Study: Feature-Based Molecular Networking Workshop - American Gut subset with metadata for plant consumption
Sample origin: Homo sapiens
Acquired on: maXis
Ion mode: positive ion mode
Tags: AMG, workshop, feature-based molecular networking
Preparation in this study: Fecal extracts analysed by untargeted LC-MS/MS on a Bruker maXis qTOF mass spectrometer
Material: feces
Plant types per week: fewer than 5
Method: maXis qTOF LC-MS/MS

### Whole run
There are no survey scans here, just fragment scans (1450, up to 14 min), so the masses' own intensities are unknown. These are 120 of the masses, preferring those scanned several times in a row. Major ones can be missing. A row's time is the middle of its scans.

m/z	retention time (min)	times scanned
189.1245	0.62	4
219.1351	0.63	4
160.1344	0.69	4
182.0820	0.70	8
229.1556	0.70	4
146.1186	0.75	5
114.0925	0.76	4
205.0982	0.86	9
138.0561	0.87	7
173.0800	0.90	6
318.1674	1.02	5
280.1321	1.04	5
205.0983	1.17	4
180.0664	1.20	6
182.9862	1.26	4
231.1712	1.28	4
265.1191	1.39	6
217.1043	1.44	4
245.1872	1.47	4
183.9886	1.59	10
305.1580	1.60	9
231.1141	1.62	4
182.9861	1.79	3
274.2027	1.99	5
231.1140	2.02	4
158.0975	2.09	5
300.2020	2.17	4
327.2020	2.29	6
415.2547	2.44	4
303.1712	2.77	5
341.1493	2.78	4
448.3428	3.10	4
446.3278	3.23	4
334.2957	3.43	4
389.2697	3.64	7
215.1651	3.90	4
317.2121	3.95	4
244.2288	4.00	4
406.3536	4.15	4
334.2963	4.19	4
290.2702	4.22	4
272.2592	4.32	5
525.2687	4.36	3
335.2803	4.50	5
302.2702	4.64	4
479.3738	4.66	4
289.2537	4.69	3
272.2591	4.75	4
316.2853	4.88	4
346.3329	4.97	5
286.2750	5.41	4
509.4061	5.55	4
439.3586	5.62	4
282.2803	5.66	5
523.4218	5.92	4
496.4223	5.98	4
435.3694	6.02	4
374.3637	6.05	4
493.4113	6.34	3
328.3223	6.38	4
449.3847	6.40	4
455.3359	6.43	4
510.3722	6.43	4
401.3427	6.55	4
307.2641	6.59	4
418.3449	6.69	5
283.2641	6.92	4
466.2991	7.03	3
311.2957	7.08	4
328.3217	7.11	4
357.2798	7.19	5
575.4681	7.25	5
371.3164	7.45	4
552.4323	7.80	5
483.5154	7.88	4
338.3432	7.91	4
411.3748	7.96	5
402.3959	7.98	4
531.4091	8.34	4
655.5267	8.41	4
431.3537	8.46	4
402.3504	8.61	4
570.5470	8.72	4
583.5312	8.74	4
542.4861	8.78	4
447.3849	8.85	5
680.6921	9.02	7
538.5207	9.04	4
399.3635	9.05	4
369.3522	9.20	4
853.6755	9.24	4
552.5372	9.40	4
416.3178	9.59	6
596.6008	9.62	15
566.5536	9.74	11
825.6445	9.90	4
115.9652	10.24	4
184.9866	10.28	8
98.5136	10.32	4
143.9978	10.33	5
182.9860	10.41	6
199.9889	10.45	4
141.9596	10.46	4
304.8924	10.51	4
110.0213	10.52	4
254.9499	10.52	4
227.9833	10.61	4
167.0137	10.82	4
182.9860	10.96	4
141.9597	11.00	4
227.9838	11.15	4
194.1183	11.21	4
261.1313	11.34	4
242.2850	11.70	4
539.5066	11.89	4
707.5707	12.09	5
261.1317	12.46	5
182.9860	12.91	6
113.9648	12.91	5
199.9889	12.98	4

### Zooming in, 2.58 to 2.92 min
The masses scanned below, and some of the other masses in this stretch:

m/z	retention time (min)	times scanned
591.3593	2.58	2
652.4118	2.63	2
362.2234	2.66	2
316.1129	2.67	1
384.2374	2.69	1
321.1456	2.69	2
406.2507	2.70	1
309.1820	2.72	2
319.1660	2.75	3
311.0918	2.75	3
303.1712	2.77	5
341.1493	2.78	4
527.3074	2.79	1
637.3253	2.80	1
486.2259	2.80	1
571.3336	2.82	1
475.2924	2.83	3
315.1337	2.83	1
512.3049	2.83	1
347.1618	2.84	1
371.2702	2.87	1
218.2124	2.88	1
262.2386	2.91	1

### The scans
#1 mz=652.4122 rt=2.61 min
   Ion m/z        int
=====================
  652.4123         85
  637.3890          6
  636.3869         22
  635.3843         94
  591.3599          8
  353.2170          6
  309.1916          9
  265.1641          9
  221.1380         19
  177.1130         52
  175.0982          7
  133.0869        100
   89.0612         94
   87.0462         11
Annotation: Likely HO-PEG14-OH, OCCOCCOCCOCCOCCOCCOCCOCCOCCOCCOCCOCCOCCOCCO (C28H58O15, [M+NH4]+). Confidence 0.85. Likely class: Organooxygen compounds.
Assigned peaks:
  652.4123: C28H62NO15+ (precursor)
  591.3599: C26H55O14+ (*OCCOCCOCCOCCOCCOCCOCCOCCOCCOCCOCCOCCOCCO)
  353.2170: C16H33O8+ (*CCOCCOCCOCCOCCOCCOCCOCCO)
  309.1916: C14H29O7+ (*CCOCCOCCOCCOCCOCCOCCO)
  177.1130: C8H17O4+ (*CCOCCOCCOCCO)
  175.0982: C8H15O4+
  133.0869: C6H13O3+ (*CCOCCOCCO)
  89.0612: C4H9O2+ (*CCOCCO)
Possible structures for C28H58O15 [M+NH4]+ (probability):
  HO-PEG14-OH, OCCOCCOCCOCCOCCOCCOCCOCCOCCOCCOCCOCCOCCOCCO 0.85
  other 0.15

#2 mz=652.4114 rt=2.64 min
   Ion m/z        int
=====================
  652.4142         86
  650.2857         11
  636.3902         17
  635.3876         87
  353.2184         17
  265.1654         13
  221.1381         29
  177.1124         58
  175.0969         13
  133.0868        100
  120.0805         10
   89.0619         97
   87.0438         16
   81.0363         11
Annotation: Ion formula probably C28H62NO15+. Another ion of the same compound would help confirm this. Confidence 0.73.
Assigned peaks:
  652.4142: C28H62NO15+ (precursor)
  635.3876: C28H59O15+ (loss of NH3)
  353.2184: C16H33O8+
  265.1654: C12H25O6+
  177.1124: C8H17O4+
  175.0969: C8H15O4+
  133.0868: C6H13O3+
  87.0438: C4H7O2+

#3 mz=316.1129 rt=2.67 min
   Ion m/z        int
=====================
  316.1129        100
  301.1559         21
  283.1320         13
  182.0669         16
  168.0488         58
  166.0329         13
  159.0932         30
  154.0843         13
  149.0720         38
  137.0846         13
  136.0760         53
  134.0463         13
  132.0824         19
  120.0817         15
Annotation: Tentatively Omeprazole 4-desmethylthioether, COc1ccc2nc(SCc3[nH]cc(C)c(=O)c3C)[nH]c2c1 (C16H17N3O2S, [M+H]+). Confidence 0.58. Likely class: Benzimidazoles.
Assigned peaks:
  316.1129: C16H18N3O2S+ (precursor)
  283.1320: C16H17N3O2+•
  168.0488: C8H10NOS+ (loss of C8H8N2O)
  166.0329: C8H8NOS+ (loss of C8H10N2O)
  159.0932: C10H11N2+ (loss of C6H7NO2S)
  149.0720: C8H9N2O+ (loss of C8H9NOS)
  137.0846: C8H11NO+•
  136.0760: C8H10NO+ (loss of C8H8N2OS)
  132.0824: C9H10N+ (loss of C7H8N2O2S)
  120.0817: C8H10N+ (loss of C8H8N2O2S)
Possible structures for C16H17N3O2S [M+H]+ (probability):
  Omeprazole 4-desmethylthioether, COc1ccc2nc(SCc3[nH]cc(C)c(=O)c3C)[nH]c2c1 0.58
  other 0.42

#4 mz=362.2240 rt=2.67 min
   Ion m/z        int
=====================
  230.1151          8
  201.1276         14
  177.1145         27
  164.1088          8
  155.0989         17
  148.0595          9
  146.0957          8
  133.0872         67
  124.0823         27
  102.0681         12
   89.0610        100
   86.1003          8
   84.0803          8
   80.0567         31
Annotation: Small ions: 164.1088 C10H14NO+, 133.0872 C6H13O3+, 89.0610 C4H9O2+, 84.0803 C5H10N+. Possible markers: 133.0872 (polyethylene glycol unit), 89.0610 (polyethylene glycol unit).

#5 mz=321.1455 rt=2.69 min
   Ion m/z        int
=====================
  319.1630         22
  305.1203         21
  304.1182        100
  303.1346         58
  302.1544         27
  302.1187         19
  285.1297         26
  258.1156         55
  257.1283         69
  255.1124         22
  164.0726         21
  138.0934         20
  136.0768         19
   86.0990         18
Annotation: Ion formula probably C16H21N2O5+. Confidence 0.59.
Assigned peaks:
  304.1182: C16H18NO5+ (loss of NH3)
  303.1346: C16H19N2O4+ (loss of H2O)
  257.1283: C12H19NO5+•
  255.1124: C12H17NO5+•
  136.0768: C8H10NO+ (loss of C8H11NO4)

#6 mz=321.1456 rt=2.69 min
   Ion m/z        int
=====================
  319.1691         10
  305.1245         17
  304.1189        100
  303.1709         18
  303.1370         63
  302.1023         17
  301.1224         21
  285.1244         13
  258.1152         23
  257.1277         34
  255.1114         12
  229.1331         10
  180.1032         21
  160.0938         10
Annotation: Ion formula probably C16H21N2O5+. Confidence 0.83.
Assigned peaks:
  304.1189: C16H18NO5+ (loss of NH3)
  303.1370: C16H19N2O4+ (loss of H2O)
  285.1244: C16H17N2O3+ (loss of 2 H2O)
  258.1152: C15H16NO3+ (loss of CH5NO2)
  257.1277: C12H19NO5+•
  255.1114: C12H17NO5+•
  180.1032: C10H14NO2+ (loss of C6H7NO3)

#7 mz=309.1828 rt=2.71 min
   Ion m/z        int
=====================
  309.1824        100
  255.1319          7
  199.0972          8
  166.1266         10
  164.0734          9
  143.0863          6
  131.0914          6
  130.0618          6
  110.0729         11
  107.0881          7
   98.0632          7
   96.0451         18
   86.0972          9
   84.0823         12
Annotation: Small ions: 143.0863 C11H11+, 96.0451 C5H6NO+, 86.0972 C5H12N+. Possible markers: 86.0972 (leucine or isoleucine immonium).

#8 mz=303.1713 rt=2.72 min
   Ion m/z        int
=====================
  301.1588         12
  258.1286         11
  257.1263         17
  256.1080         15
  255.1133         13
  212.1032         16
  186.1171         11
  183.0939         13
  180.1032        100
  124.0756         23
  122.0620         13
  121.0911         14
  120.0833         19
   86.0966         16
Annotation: Ion C17H23N2O3+, likely [M+H]+ of C17H22N2O3; structure open. Confidence 0.86.
Assigned peaks:
  255.1133: C15H15N2O2+
  186.1171: C12H14N2+•
  180.1032: C10H14NO2+ (loss of C7H9NO)
  124.0756: C7H10NO+ (loss of C10H13NO2)
  86.0966: C5H12N+

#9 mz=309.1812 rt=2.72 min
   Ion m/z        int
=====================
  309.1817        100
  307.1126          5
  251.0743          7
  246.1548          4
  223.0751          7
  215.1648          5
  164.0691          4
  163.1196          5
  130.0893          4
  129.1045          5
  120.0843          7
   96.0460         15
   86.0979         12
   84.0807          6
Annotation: Ion formula probably C16H25N2O4+. The call may need more than this one scan.

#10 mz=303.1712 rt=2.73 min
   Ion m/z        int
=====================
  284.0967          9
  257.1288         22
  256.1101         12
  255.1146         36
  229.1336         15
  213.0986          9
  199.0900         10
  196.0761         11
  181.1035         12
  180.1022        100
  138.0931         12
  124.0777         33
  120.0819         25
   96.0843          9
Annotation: Ion C17H23N2O3+, likely [M+H]+ of C17H22N2O3; structure open. Confidence 0.86.
Assigned peaks:
  257.1288: C15H17N2O2+ (loss of C2H6O)
  256.1101: C16H16O3+•
  255.1146: C15H15N2O2+
  229.1336: C14H17N2O+ (loss of C3H6O2)
  180.1022: C10H14NO2+ (loss of C7H9NO)
  138.0931: C8H12NO+ (loss of C9H11NO2)
  120.0819: C8H10N+ (loss of C9H13NO3)

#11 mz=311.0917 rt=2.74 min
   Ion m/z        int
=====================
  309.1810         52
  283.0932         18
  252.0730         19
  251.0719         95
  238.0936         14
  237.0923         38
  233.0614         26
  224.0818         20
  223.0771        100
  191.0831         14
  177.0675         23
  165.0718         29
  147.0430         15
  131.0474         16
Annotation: Precursor loses C2H4O2 to 251.0719, C2H2O3 to 237.0923. Small ions: 165.0718 C13H9+.

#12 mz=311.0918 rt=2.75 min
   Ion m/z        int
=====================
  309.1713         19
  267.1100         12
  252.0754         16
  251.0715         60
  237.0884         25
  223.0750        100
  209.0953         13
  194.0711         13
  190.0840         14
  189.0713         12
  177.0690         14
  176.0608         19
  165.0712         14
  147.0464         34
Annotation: Precursor loses C2H4O2 to 251.0715.

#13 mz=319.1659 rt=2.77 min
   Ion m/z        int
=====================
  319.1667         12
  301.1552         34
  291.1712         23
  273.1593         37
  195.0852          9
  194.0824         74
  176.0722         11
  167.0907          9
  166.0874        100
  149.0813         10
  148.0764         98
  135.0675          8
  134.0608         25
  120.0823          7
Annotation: Composition C17H23N2O4+; not identified further. Confidence 1.00.
Assigned peaks:
  319.1667: C17H23N2O4+ (precursor)
  301.1552: C17H21N2O3+ (loss of H2O)
  291.1712: C16H23N2O3+ (loss of CO)
  194.0824: C10H12NO3+ (loss of C7H11NO)
  176.0722: C10H10NO2+ (loss of C7H13NO2)
  166.0874: C9H12NO2+ (loss of C8H11NO2)
  148.0764: C9H10NO+ (loss of C8H13NO3)
  134.0608: C8H8NO+ (loss of C9H15NO3)
  120.0823: C8H10N+ (loss of C9H13NO4)

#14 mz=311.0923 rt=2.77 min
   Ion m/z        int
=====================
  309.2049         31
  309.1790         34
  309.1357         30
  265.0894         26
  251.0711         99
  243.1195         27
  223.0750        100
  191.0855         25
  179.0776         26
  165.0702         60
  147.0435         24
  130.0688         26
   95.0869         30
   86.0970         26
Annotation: Precursor loses C2H4O2 to 251.0711. Small ions: 95.0869 C7H11+, 86.0970 C5H12N+. Possible markers: 86.0970 (leucine or isoleucine immonium).

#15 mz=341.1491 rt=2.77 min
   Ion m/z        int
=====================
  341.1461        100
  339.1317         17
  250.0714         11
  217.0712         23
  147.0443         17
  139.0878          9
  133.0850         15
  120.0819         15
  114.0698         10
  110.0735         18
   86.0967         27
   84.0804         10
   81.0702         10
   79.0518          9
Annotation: Small ions: 139.0878 C7H11N2O+, 120.0819 C8H10N+, 86.0967 C5H12N+, 84.0804 C5H10N+, 81.0702 C6H9+. Possible markers: 120.0819 (phenylalanine immonium), 86.0967 (leucine or isoleucine immonium), 84.0804 (lysine or pipecolate immonium).

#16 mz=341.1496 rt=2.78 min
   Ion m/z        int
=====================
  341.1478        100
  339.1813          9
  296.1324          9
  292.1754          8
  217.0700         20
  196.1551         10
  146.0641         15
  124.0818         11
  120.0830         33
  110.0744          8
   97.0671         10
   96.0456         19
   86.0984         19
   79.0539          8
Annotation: Ion formula probably C17H22N2NaO4+. Another ion of the same compound would help confirm this.

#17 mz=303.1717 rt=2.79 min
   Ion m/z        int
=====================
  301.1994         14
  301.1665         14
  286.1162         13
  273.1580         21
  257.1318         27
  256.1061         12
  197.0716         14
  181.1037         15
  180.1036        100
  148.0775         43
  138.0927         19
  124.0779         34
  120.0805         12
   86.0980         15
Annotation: Ion formula probably C17H23N2O3+.

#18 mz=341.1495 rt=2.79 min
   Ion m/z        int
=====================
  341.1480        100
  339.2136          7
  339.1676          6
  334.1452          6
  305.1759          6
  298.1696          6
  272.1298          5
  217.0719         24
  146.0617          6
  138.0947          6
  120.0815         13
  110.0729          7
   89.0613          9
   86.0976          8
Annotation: Small ions: 120.0815 C8H10N+, 86.0976 C5H12N+. Possible markers: 120.0815 (phenylalanine immonium), 86.0976 (leucine or isoleucine immonium).

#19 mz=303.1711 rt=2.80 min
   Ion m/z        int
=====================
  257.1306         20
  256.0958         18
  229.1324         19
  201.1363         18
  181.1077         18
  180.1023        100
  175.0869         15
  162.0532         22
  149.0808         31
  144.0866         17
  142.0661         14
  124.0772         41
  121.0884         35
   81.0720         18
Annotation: Ion formula probably C17H23N2O3+.

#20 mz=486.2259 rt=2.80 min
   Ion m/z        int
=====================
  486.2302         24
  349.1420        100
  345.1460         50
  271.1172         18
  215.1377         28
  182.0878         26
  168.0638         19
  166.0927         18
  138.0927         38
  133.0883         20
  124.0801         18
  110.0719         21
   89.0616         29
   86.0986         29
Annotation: Small ions: 138.0927 C8H12NO+.

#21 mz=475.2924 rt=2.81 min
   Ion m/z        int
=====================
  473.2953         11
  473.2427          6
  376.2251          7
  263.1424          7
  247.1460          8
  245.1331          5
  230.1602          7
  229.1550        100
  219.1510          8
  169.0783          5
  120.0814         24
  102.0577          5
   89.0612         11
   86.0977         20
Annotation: Ion C25H39N4O5+, likely [M+H]+ of C25H38N4O5; structure open. Confidence 0.82.
Assigned peaks:
  376.2251: C20H30N3O4+ (loss of C5H9NO)
  247.1460: C14H19N2O2+
  245.1331: C19H17+
  229.1550: C11H21N2O3+
  219.1510: C13H19N2O+
  120.0814: C8H10N+
  86.0977: C5H12N+
Possible structures for C25H38N4O5 [M+H]+ (probability):
  CCC(C)C(NC(=O)C1CCCN1C(=O)C(Cc1ccccc1)NC(=O)C(N)C(C)C)C(=O)O (in silico) 0.08
  CCC(C)C(NC(=O)C1CCCN1C(=O)C(NC(=O)C(N)Cc1ccccc1)C(C)C)C(=O)O (in silico) 0.04
  other 0.88

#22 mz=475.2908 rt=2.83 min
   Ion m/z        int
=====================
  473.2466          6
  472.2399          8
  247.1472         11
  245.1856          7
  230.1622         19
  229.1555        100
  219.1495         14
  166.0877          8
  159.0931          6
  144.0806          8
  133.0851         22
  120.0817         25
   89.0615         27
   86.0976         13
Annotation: Ion C25H39N4O5+, likely [M+H]+ of C25H38N4O5; structure open. This scan alone may not settle the call. Confidence 0.76.
Assigned peaks:
  229.1555: C11H21N2O3+
  219.1495: C13H19N2O+
  166.0877: C9H12NO2+
  159.0931: C10H11N2+
  120.0817: C8H10N+
  86.0976: C5H12N+
Possible structures for C25H38N4O5 [M+H]+ (probability):
  CCC(C)C(NC(=O)C1CCCN1C(=O)C(Cc1ccccc1)NC(=O)C(N)C(C)C)C(=O)O (in silico) 0.07
  CCC(C)C(NC(=O)C1CCCN1C(=O)C(NC(=O)C(N)Cc1ccccc1)C(C)C)C(=O)O (in silico) 0.03
  other 0.90

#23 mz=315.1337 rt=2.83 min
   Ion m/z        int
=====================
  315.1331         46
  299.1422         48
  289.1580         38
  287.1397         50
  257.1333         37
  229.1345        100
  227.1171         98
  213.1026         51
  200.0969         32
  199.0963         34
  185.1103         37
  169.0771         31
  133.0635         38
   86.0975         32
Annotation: Ion formula probably C17H19N2O4+. The call may need more than this one scan.

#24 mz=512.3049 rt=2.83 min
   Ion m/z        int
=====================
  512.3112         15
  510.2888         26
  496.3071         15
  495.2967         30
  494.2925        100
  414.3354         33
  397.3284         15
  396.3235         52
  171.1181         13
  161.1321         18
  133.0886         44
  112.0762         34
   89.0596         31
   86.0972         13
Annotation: Ion formula probably C27H46NO6S+.

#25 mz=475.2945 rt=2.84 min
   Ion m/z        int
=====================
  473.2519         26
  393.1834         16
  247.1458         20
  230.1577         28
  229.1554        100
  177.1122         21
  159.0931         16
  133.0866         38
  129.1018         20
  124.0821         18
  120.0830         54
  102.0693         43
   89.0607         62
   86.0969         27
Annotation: Ion C25H39N4O5+, likely [M+H]+ of C25H38N4O5; structure open. This scan alone may not settle the call. Confidence 0.76.
Assigned peaks:
  247.1458: C14H19N2O2+
  229.1554: C11H21N2O3+
  159.0931: C10H11N2+
  86.0969: C5H12N+
Possible structures for C25H38N4O5 [M+H]+ (probability):
  CCC(C)C(NC(=O)C1CCCN1C(=O)C(Cc1ccccc1)NC(=O)C(N)C(C)C)C(=O)O (in silico) 0.07
  CCC(C)C(NC(=O)C1CCCN1C(=O)C(NC(=O)C(N)Cc1ccccc1)C(C)C)C(=O)O (in silico) 0.03
  other 0.90

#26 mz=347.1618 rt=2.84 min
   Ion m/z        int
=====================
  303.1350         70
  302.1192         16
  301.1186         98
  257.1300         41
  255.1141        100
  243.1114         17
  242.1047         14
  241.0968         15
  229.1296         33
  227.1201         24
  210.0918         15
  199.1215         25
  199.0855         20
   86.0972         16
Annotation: Small ions: 86.0972 C5H12N+. Possible markers: 86.0972 (leucine or isoleucine immonium). Candidate ion formulas, none certain: C18H23N2O5+, score 0.22.

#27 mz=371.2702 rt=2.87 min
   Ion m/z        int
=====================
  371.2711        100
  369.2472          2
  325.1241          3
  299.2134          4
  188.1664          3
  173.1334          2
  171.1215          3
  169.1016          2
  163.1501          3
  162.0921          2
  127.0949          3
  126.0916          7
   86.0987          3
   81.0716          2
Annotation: Ion formula probably C23H35N2O2+. Another ion of the same compound would help confirm this.

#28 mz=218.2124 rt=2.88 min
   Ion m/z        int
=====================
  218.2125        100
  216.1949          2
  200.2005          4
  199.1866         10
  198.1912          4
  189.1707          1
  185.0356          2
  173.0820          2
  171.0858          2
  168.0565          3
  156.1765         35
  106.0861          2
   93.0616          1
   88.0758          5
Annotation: Ion formula probably C12H28NO2+. Confidence 0.61.
Assigned peaks:
  218.2125: C12H28NO2+ (precursor)
  156.1765: C10H22N+ (loss of C2H6O2)
  106.0861: C4H12NO2+ (loss of C8H16)
  88.0758: C4H10NO+ (loss of C8H18O)
Possible structures (probability):
  2-(10-aminodecoxy)ethanol, NCCCCCCCCCCOCCO as [M+H]+ 0.11
  Dodecanoic acid, CCCCCCCCCCCC(=O)O as [M+NH4]+ 0.04
  3-(nonylamino)propane-1,2-diol, CCCCCCCCCNCC(O)CO as [M+H]+ 0.03
  other 0.82

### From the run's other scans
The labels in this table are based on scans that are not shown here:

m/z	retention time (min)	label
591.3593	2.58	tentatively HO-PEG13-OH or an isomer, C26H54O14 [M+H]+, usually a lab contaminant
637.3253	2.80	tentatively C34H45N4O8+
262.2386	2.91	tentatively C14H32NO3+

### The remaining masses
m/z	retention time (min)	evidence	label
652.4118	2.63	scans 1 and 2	likely HO-PEG14-OH, C28H58O15 [M+NH4]+, usually a lab contaminant
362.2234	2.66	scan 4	unknown
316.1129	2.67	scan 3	tentatively Omeprazole 4-desmethylthioether, C16H17N3O2S [M+H]+
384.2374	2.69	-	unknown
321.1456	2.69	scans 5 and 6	tentatively C16H21N2O5+
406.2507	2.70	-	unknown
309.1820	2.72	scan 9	tentatively C16H25N2O4+
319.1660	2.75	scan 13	C17H23N2O4+
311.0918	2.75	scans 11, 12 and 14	unknown
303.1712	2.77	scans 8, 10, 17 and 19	probably C17H22N2O3 [M+H]+
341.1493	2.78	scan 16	tentatively C17H22N2NaO4+
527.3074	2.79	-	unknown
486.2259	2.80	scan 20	unknown
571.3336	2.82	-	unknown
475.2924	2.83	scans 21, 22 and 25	probably C25H38N4O5 [M+H]+
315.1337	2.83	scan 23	tentatively C17H19N2O4+
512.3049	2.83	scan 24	tentatively C27H46NO6S+
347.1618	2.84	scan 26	unknown
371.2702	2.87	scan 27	tentatively C23H35N2O2+
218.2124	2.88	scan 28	tentatively C12H28NO2+